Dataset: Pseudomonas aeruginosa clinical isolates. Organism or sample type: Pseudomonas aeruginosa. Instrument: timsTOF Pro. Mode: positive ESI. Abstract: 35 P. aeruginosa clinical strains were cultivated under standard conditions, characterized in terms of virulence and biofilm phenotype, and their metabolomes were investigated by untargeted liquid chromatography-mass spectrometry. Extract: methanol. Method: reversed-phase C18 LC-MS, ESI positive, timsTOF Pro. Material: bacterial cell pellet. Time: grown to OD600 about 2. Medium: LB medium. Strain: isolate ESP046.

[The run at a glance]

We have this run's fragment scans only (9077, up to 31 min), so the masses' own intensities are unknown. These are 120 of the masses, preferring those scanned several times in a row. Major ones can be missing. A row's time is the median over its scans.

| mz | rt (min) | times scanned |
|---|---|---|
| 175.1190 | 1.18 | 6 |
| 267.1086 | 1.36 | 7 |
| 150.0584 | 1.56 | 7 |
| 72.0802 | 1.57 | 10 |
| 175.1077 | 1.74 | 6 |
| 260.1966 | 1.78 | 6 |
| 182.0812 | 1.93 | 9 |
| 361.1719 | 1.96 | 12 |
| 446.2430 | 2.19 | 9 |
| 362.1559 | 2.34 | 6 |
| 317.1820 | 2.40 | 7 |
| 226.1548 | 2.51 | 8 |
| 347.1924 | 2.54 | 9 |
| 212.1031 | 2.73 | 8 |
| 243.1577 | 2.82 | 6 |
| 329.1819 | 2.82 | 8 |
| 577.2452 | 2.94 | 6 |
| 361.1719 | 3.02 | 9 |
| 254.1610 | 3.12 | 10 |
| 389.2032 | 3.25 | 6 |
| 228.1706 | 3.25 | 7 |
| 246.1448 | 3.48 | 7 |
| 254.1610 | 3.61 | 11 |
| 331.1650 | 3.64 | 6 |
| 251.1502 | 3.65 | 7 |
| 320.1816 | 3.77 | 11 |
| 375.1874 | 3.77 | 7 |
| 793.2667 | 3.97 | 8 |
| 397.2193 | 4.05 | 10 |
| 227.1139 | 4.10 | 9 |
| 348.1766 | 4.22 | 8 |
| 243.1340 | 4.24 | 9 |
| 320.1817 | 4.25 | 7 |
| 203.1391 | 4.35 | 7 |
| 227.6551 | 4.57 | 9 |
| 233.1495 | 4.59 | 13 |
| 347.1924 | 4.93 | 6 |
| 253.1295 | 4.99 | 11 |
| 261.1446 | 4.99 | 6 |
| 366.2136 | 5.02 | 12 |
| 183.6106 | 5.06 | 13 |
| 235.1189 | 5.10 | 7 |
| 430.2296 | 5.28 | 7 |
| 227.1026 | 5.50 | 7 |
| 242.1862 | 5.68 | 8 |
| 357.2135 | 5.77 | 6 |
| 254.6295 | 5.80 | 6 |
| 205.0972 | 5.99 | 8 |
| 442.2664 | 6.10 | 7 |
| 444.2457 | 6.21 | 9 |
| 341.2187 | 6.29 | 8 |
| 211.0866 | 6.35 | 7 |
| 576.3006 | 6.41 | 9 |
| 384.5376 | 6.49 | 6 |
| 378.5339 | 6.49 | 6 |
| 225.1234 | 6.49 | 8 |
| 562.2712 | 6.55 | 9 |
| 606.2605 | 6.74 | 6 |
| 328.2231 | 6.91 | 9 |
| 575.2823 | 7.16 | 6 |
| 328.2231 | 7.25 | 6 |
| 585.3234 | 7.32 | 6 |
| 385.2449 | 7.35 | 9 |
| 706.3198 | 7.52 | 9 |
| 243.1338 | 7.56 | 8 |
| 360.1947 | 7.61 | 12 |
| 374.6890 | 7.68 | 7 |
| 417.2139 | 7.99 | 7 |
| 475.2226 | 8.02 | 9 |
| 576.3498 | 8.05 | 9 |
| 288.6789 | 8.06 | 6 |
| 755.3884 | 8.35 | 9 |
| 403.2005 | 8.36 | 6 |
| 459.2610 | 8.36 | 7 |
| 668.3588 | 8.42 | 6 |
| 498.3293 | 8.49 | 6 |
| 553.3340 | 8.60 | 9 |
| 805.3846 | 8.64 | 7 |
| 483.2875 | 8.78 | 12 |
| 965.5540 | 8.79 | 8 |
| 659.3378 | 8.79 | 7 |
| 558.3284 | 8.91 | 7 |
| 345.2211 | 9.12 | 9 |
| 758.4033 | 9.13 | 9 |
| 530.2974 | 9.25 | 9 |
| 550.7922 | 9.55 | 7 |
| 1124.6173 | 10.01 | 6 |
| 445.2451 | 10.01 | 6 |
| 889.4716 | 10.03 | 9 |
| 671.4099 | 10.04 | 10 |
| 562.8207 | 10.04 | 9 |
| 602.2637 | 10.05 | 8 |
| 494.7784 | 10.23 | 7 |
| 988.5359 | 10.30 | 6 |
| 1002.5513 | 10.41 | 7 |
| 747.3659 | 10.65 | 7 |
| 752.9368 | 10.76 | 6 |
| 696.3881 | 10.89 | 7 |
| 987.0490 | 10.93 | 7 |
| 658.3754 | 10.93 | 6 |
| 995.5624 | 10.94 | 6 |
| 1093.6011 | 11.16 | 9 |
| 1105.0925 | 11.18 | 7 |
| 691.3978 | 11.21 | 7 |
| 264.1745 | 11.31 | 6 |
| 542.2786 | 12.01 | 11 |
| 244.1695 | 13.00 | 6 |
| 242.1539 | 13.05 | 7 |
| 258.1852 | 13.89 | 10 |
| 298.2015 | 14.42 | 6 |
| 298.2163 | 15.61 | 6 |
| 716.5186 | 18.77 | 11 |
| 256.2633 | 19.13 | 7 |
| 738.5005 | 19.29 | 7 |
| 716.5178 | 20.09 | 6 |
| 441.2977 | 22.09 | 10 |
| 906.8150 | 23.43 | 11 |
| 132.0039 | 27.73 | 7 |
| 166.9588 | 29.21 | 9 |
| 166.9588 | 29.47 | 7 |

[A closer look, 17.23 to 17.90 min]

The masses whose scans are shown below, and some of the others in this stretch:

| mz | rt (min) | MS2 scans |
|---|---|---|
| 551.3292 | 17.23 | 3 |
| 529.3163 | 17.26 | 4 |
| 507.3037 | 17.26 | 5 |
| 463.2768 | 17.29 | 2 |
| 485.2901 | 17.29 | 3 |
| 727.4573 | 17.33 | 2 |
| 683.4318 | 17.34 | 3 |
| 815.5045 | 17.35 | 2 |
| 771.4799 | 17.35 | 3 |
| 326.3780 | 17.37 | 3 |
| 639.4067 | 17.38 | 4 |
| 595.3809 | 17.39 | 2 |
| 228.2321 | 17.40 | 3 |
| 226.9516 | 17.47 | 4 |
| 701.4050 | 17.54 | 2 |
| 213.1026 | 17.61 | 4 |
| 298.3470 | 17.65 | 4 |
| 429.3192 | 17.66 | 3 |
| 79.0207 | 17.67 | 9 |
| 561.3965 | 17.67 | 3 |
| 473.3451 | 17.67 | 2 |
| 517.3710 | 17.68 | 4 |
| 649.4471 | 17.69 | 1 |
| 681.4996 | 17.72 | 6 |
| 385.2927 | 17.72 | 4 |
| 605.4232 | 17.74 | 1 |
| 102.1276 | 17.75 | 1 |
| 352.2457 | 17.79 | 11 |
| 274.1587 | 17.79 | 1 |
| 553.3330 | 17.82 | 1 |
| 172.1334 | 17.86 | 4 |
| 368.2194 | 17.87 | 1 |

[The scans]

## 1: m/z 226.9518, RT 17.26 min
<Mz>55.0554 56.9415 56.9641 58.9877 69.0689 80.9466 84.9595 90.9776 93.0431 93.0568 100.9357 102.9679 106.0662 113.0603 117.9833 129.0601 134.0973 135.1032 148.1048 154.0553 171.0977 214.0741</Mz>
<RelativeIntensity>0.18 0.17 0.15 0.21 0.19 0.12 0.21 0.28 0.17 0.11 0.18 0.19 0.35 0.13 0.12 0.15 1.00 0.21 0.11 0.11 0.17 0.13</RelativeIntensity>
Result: Unknown.

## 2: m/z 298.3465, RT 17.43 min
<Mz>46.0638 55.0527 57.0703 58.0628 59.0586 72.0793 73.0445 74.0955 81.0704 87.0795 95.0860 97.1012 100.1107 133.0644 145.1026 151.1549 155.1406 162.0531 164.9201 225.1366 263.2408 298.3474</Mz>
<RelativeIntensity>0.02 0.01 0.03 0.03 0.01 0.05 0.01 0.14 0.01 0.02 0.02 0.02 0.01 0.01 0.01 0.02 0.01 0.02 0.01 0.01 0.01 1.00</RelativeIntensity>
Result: The ion is C20H44N+. (p = 0.98).
Assigned peaks:
57.0703: C4H9+
74.0955: C4H12N+
97.1012: C7H13+
298.3474: precursor

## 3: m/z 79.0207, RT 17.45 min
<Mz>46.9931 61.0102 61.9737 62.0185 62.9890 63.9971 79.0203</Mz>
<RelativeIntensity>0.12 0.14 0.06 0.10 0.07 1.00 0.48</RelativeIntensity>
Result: [M+H]+ of C2H6OS, probably Dimethyl sulfoxide, C[S+](C)[O-]. (p = 0.78).
Assigned peaks:
61.0102: C2H5S+
62.9890: CH3OS+
79.0203: precursor
Chance of each structure for C2H6OS [M+H]+:
0.78 Dimethyl sulfoxide, C[S+](C)[O-]
0.22 something else

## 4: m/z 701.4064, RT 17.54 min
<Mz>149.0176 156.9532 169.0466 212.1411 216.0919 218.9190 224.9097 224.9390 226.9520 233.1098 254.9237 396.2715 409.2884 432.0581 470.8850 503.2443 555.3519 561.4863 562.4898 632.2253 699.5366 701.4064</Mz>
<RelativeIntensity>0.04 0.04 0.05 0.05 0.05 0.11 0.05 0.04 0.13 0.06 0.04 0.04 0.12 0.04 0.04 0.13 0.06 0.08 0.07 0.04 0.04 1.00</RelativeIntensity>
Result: Tentative composition C34H62NaO13+. Another ion of the same compound would help confirm this.

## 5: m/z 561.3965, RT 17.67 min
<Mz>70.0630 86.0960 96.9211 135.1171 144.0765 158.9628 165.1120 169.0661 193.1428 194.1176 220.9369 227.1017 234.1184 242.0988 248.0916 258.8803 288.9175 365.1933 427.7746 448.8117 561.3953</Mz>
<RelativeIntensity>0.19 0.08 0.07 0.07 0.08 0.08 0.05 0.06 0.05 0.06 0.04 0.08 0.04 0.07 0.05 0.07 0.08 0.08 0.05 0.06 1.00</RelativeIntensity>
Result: Fragments with one fitting formula: 144.0765 C5H10N3O2+, 135.1171 C10H15+, 86.0960 C5H12N+.

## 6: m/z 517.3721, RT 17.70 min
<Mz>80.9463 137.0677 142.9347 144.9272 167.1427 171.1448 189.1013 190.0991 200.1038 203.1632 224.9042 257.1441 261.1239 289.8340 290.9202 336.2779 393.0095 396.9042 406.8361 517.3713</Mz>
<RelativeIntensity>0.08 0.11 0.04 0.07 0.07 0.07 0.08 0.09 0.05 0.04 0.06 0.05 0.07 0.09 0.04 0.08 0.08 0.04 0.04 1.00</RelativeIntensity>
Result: Tentative composition C28H53O8+. This scan alone may not settle the call.

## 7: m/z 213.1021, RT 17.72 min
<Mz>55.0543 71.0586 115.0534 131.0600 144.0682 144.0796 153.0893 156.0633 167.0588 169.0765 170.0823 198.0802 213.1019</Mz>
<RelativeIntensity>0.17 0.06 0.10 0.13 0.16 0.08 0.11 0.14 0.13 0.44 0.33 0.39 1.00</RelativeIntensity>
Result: The ion is C13H13N2O+. This scan alone may not settle the call.

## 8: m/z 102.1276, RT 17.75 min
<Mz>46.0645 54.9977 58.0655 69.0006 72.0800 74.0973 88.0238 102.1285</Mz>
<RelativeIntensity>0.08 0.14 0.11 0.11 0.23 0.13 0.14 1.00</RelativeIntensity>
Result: [M+H]+ of C6H15N; best candidate, uncertain: Triethylamine, CCN(CC)CC. This scan alone may not settle the call. (p = 0.54).
Assigned peaks:
46.0645: C2H8N+
58.0655: C3H8N+
72.0800: C4H10N+
74.0973: C4H12N+
102.1285: precursor
Chance of each structure for C6H15N [M+H]+:
0.54 Triethylamine, CCN(CC)CC
0.09 hexylamine, CCCCCCN
0.37 something else

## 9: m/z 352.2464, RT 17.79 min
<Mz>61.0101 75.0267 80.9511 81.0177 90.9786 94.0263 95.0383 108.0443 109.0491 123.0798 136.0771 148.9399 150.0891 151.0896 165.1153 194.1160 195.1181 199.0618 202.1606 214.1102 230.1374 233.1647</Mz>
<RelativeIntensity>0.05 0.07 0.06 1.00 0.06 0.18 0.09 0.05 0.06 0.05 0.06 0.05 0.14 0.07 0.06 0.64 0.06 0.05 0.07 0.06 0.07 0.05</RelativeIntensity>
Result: Likely formula C18H35NO4 ([M+Na]+, ion C18H35NNaO4+). (p = 0.74).
Assigned peaks:
94.0263: C3H5NNaO+
108.0443: C6H6NO+
109.0491: C3H9O4+
123.0798: C8H11O+
150.0891: C7H13NNaO+
194.1160: C9H17NNaO2+
230.1374: C9H21NNaO4+
Chance of each structure for C18H35NO4 [M+Na]+:
0.19 CCCCCCCCC1OOC(CCCCCCCC(N)=O)O1 (in silico)
0.81 something else

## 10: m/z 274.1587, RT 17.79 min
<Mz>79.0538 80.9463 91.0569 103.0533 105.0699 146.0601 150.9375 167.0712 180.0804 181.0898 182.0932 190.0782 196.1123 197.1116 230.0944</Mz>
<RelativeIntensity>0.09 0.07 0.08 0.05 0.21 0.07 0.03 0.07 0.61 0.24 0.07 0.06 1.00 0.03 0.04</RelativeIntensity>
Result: [M+H]+ of C20H19N; best candidate, uncertain: N-phenyl-2-(1-phenylethyl)aniline, CC(c1ccccc1)c1ccccc1Nc1ccccc1. (p = 0.67). Likely class: Benzene and substituted derivatives.
Assigned peaks:
79.0538: C6H7+
105.0699: C8H9+
180.0804: C13H10N+
196.1123: C14H14N+
Chance of each structure for C20H19N [M+H]+:
0.67 N-phenyl-2-(1-phenylethyl)aniline, CC(c1ccccc1)c1ccccc1Nc1ccccc1
0.33 something else

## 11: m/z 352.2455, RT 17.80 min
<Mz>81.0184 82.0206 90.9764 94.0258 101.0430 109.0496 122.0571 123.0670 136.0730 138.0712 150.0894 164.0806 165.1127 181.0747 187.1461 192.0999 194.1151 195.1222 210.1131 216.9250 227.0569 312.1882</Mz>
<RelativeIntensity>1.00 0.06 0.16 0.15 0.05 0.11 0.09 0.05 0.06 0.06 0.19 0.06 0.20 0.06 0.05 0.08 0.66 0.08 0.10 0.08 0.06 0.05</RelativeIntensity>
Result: Likely formula C18H35NO4 ([M+Na]+, ion C18H35NNaO4+). (p = 0.74).
Assigned peaks:
94.0258: C3H5NNaO+
109.0496: C3H9O4+
122.0571: C5H9NNaO+
136.0730: C6H11NNaO+
150.0894: C7H13NNaO+
165.1127: C7H17O4+
192.0999: C9H15NNaO2+
194.1151: C9H17NNaO2+
Chance of each structure for C18H35NO4 [M+Na]+:
0.19 CCCCCCCCC1OOC(CCCCCCCC(N)=O)O1 (in silico)
0.81 something else

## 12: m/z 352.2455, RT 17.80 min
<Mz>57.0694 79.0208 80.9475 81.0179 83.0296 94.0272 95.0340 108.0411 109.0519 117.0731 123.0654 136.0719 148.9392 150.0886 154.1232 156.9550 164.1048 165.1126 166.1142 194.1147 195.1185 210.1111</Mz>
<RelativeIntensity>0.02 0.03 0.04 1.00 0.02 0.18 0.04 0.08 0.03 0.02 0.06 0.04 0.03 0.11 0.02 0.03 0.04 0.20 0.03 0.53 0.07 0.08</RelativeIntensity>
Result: Likely formula C18H35NO4 ([M+Na]+, ion C18H35NNaO4+). (p = 0.76).
Assigned peaks:
94.0272: C3H5NNaO+
108.0411: C4H7NNaO+
123.0654: C4H11O4+
150.0886: C7H13NNaO+
165.1126: C7H17O4+
194.1147: C9H17NNaO2+
210.1111: C9H17NNaO3+
Chance of each structure for C18H35NO4 [M+Na]+:
0.19 CCCCCCCCC1OOC(CCCCCCCC(N)=O)O1 (in silico)
0.81 something else

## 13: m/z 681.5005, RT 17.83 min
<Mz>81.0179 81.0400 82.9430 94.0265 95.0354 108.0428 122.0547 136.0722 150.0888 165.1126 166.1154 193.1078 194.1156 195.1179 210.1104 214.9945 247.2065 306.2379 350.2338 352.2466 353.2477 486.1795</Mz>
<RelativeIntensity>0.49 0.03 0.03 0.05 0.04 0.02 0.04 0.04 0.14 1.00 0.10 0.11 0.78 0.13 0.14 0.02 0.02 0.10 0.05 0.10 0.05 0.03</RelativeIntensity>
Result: Tentative composition C36H70N2NaO8+. Another ion of the same compound would help confirm this. (p = 0.66).
Assigned peaks:
94.0265: C3H5NNaO+
150.0888: C7H13NNaO+
165.1126: C7H17O4+
193.1078: C8H17O5+
194.1156: C9H17NNaO2+
210.1104: C9H17NNaO3+
350.2338: C20H32NO4+
352.2466: C18H35NNaO4+
353.2477: C24H33O2+

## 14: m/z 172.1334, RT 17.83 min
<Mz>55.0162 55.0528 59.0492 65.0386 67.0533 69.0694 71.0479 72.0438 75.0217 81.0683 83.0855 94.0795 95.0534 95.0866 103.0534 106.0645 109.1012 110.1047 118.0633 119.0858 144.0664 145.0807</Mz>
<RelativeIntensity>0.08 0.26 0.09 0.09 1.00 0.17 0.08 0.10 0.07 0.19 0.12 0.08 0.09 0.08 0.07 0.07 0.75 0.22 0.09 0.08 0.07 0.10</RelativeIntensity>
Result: The ion is C9H18NO2+. This scan alone may not settle the call. (p = 0.98).
Assigned peaks:
59.0492: C3H7O+
65.0386: C5H5+
67.0533: C5H7+
69.0694: C5H9+
72.0438: C3H6NO+
83.0855: C6H11+
95.0866: C7H11+
106.0645: C7H8N+
109.1012: C8H13+
119.0858: C9H11+
Chance of each structure for C9H17NO2 [M+H]+:
0.09 gabapentin, NCC1(CC(=O)O)CCCCC1
0.03 2-[4-(aminomethyl)cyclohexyl]acetic acid, NCC1CCC(CC(=O)O)CC1
0.88 something else

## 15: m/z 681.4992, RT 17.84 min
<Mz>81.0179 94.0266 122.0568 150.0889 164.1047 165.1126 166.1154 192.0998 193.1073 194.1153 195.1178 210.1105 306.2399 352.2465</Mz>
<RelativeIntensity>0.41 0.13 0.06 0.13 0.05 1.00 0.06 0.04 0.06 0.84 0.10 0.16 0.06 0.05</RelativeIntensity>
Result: Tentative composition C36H70N2NaO8+. Another ion of the same compound would help confirm this. (p = 0.64).
Assigned peaks:
94.0266: C3H5NNaO+
122.0568: C5H9NNaO+
150.0889: C7H13NNaO+
164.1047: C8H15NNaO+
165.1126: C7H17O4+
192.0998: C9H15NNaO2+
193.1073: C8H17O5+
194.1153: C9H17NNaO2+
210.1105: C9H17NNaO3+
306.2399: C17H33NNaO2+
352.2465: C18H35NNaO4+

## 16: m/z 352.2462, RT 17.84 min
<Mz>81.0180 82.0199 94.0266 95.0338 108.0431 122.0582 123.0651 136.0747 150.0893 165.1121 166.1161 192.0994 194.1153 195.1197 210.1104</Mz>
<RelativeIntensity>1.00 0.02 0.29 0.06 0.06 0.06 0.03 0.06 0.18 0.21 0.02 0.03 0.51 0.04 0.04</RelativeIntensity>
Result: Likely formula C18H35NO4 ([M+Na]+, ion C18H35NNaO4+). (p = 0.78).
Assigned peaks:
94.0266: C3H5NNaO+
95.0338: C2H7O4+
122.0582: C5H9NNaO+
150.0893: C7H13NNaO+
165.1121: C7H17O4+
194.1153: C9H17NNaO2+
210.1104: C9H17NNaO3+
Chance of each structure for C18H35NO4 [M+Na]+:
0.19 CCCCCCCCC1OOC(CCCCCCCC(N)=O)O1 (in silico)
0.81 something else

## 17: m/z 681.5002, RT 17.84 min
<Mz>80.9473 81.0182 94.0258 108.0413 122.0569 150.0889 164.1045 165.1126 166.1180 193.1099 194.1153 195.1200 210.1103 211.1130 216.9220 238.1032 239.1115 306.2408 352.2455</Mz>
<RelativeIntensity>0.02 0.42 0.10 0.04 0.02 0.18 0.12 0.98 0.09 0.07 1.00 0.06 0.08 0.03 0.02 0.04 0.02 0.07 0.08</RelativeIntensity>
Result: Tentative composition C36H70N2NaO8+. Another ion of the same compound would help confirm this. (p = 0.71).
Assigned peaks:
94.0258: C3H5NNaO+
108.0413: C4H7NNaO+
150.0889: C7H13NNaO+
164.1045: C8H15NNaO+
165.1126: C7H17O4+
194.1153: C9H17NNaO2+
210.1103: C9H17NNaO3+
306.2408: C17H33NNaO2+
352.2455: C18H35NNaO4+

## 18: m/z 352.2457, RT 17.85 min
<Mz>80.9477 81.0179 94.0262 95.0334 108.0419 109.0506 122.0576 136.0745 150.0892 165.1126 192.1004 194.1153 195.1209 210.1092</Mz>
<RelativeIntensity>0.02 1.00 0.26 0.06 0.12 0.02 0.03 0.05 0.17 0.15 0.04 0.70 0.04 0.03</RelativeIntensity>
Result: Likely formula C18H35NO4 ([M+Na]+, ion C18H35NNaO4+). (p = 0.78).
Assigned peaks:
94.0262: C3H5NNaO+
95.0334: C2H7O4+
108.0419: C4H7NNaO+
150.0892: C7H13NNaO+
165.1126: C7H17O4+
194.1153: C9H17NNaO2+
Chance of each structure for C18H35NO4 [M+Na]+:
0.19 CCCCCCCCC1OOC(CCCCCCCC(N)=O)O1 (in silico)
0.81 something else

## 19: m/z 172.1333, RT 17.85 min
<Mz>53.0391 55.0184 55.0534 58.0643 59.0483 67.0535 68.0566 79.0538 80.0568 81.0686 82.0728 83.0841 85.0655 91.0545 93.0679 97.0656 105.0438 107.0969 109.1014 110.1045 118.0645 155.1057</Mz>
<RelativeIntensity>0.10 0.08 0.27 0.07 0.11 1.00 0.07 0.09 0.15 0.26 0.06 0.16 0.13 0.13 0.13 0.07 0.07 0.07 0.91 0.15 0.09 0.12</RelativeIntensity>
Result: The ion is C9H18NO2+. This scan alone may not settle the call. (p = 0.97).
Assigned peaks:
53.0391: C4H5+
55.0184: C3H3O+
55.0534: C4H7+
58.0643: C3H8N+
59.0483: C3H7O+
67.0535: C5H7+
79.0538: C6H7+
85.0655: C5H9O+
91.0545: C7H7+
97.0656: C6H9O+
109.1014: C8H13+

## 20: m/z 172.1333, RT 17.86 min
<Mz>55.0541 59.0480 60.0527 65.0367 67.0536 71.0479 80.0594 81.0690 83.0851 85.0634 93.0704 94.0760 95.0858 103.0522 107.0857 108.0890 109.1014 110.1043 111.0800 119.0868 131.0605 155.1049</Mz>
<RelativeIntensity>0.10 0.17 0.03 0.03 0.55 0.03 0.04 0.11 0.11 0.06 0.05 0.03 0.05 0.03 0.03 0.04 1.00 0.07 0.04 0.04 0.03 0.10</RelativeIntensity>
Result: The ion is C9H18NO2+. (p = 1.00).
Assigned peaks:
55.0541: C4H7+
67.0536: C5H7+
81.0690: C6H9+
83.0851: C6H11+
93.0704: C7H9+
95.0858: C7H11+
109.1014: C8H13+

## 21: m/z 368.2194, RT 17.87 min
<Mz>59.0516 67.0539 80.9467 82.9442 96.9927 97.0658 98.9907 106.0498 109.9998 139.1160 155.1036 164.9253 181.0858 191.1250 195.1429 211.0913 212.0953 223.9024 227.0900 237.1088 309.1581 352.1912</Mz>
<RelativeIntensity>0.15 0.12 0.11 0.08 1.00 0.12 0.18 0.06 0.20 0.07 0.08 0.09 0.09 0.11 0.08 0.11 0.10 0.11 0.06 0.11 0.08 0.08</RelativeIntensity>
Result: Fragments with one fitting formula: 106.0498 C3H8NO3+, 67.0539 C5H7+.

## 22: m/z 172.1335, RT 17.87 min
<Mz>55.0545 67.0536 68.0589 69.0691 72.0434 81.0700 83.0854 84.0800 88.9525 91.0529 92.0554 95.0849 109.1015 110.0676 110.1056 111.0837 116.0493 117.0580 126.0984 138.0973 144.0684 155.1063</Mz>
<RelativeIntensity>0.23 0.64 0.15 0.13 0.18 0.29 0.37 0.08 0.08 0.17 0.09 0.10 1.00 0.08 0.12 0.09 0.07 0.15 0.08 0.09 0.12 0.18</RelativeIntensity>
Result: The ion is C9H18NO2+. This scan alone may not settle the call. (p = 0.97).
Assigned peaks:
55.0545: C4H7+
67.0536: C5H7+
69.0691: C5H9+
81.0700: C6H9+
83.0854: C6H11+
84.0800: C5H10N+
95.0849: C7H11+
109.1015: C8H13+
155.1063: C9H15O2+

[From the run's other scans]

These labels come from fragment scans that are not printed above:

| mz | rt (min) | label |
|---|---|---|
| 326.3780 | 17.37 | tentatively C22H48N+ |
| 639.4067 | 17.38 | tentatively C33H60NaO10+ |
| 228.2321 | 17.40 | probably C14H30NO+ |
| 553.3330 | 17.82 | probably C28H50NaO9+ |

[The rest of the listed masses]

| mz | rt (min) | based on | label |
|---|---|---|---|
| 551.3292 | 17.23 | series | likely a PEG-type polymer or detergent, one of a series 44.026 Da apart in neutral mass |
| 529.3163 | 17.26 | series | likely a PEG-type polymer or detergent, one of a series 44.026 Da apart in neutral mass |
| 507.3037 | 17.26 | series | likely a PEG-type polymer or detergent, one of a series 44.026 Da apart in neutral mass |
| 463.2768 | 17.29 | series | likely a PEG-type polymer or detergent, one of a series 44.026 Da apart in neutral mass |
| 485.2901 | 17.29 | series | likely a PEG-type polymer or detergent, one of a series 44.026 Da apart in neutral mass |
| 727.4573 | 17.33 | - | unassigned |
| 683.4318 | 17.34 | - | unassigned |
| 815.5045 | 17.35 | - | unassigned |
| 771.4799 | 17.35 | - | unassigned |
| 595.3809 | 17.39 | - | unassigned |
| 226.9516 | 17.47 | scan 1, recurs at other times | unassigned (perhaps background, or a peak's tail) |
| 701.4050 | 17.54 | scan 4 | tentatively C34H62NaO13+ |
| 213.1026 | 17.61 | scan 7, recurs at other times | probably C13H13N2O+ (perhaps background, or a peak's tail) |
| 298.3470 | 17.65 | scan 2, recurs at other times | C20H44N+ (perhaps background, or a peak's tail) |
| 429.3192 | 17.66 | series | likely a PEG-type polymer or detergent, one of a series 44.026 Da apart in neutral mass |
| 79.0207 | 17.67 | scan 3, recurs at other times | likely Dimethyl sulfoxide, C2H6OS [M+H]+, usually a lab contaminant (perhaps background, or a peak's tail) |
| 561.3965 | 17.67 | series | likely a PEG-type polymer or detergent, one of a series 44.026 Da apart in neutral mass |
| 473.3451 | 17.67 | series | likely a PEG-type polymer or detergent, one of a series 44.026 Da apart in neutral mass |
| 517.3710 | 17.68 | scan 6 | tentatively C28H53O8+, in a PEG-type series, so probably a contaminant |
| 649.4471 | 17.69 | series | likely a PEG-type polymer or detergent, one of a series 44.026 Da apart in neutral mass |
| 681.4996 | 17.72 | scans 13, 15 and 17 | tentatively C36H70N2NaO8+ |
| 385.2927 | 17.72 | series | likely a PEG-type polymer or detergent, one of a series 44.026 Da apart in neutral mass |
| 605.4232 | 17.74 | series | likely a PEG-type polymer or detergent, one of a series 44.026 Da apart in neutral mass |
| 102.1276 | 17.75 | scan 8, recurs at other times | tentatively Triethylamine, C6H15N [M+H]+, usually a lab contaminant (perhaps background, or a peak's tail) |
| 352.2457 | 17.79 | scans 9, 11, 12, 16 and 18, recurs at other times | probably C18H35NO4 [M+Na]+ (perhaps background, or a peak's tail) |
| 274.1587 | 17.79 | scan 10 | tentatively N-phenyl-2-(1-phenylethyl)aniline, C20H19N [M+H]+, usually a lab contaminant |
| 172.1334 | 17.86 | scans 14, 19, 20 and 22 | probably C9H18NO2+ |
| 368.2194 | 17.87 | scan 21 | unassigned |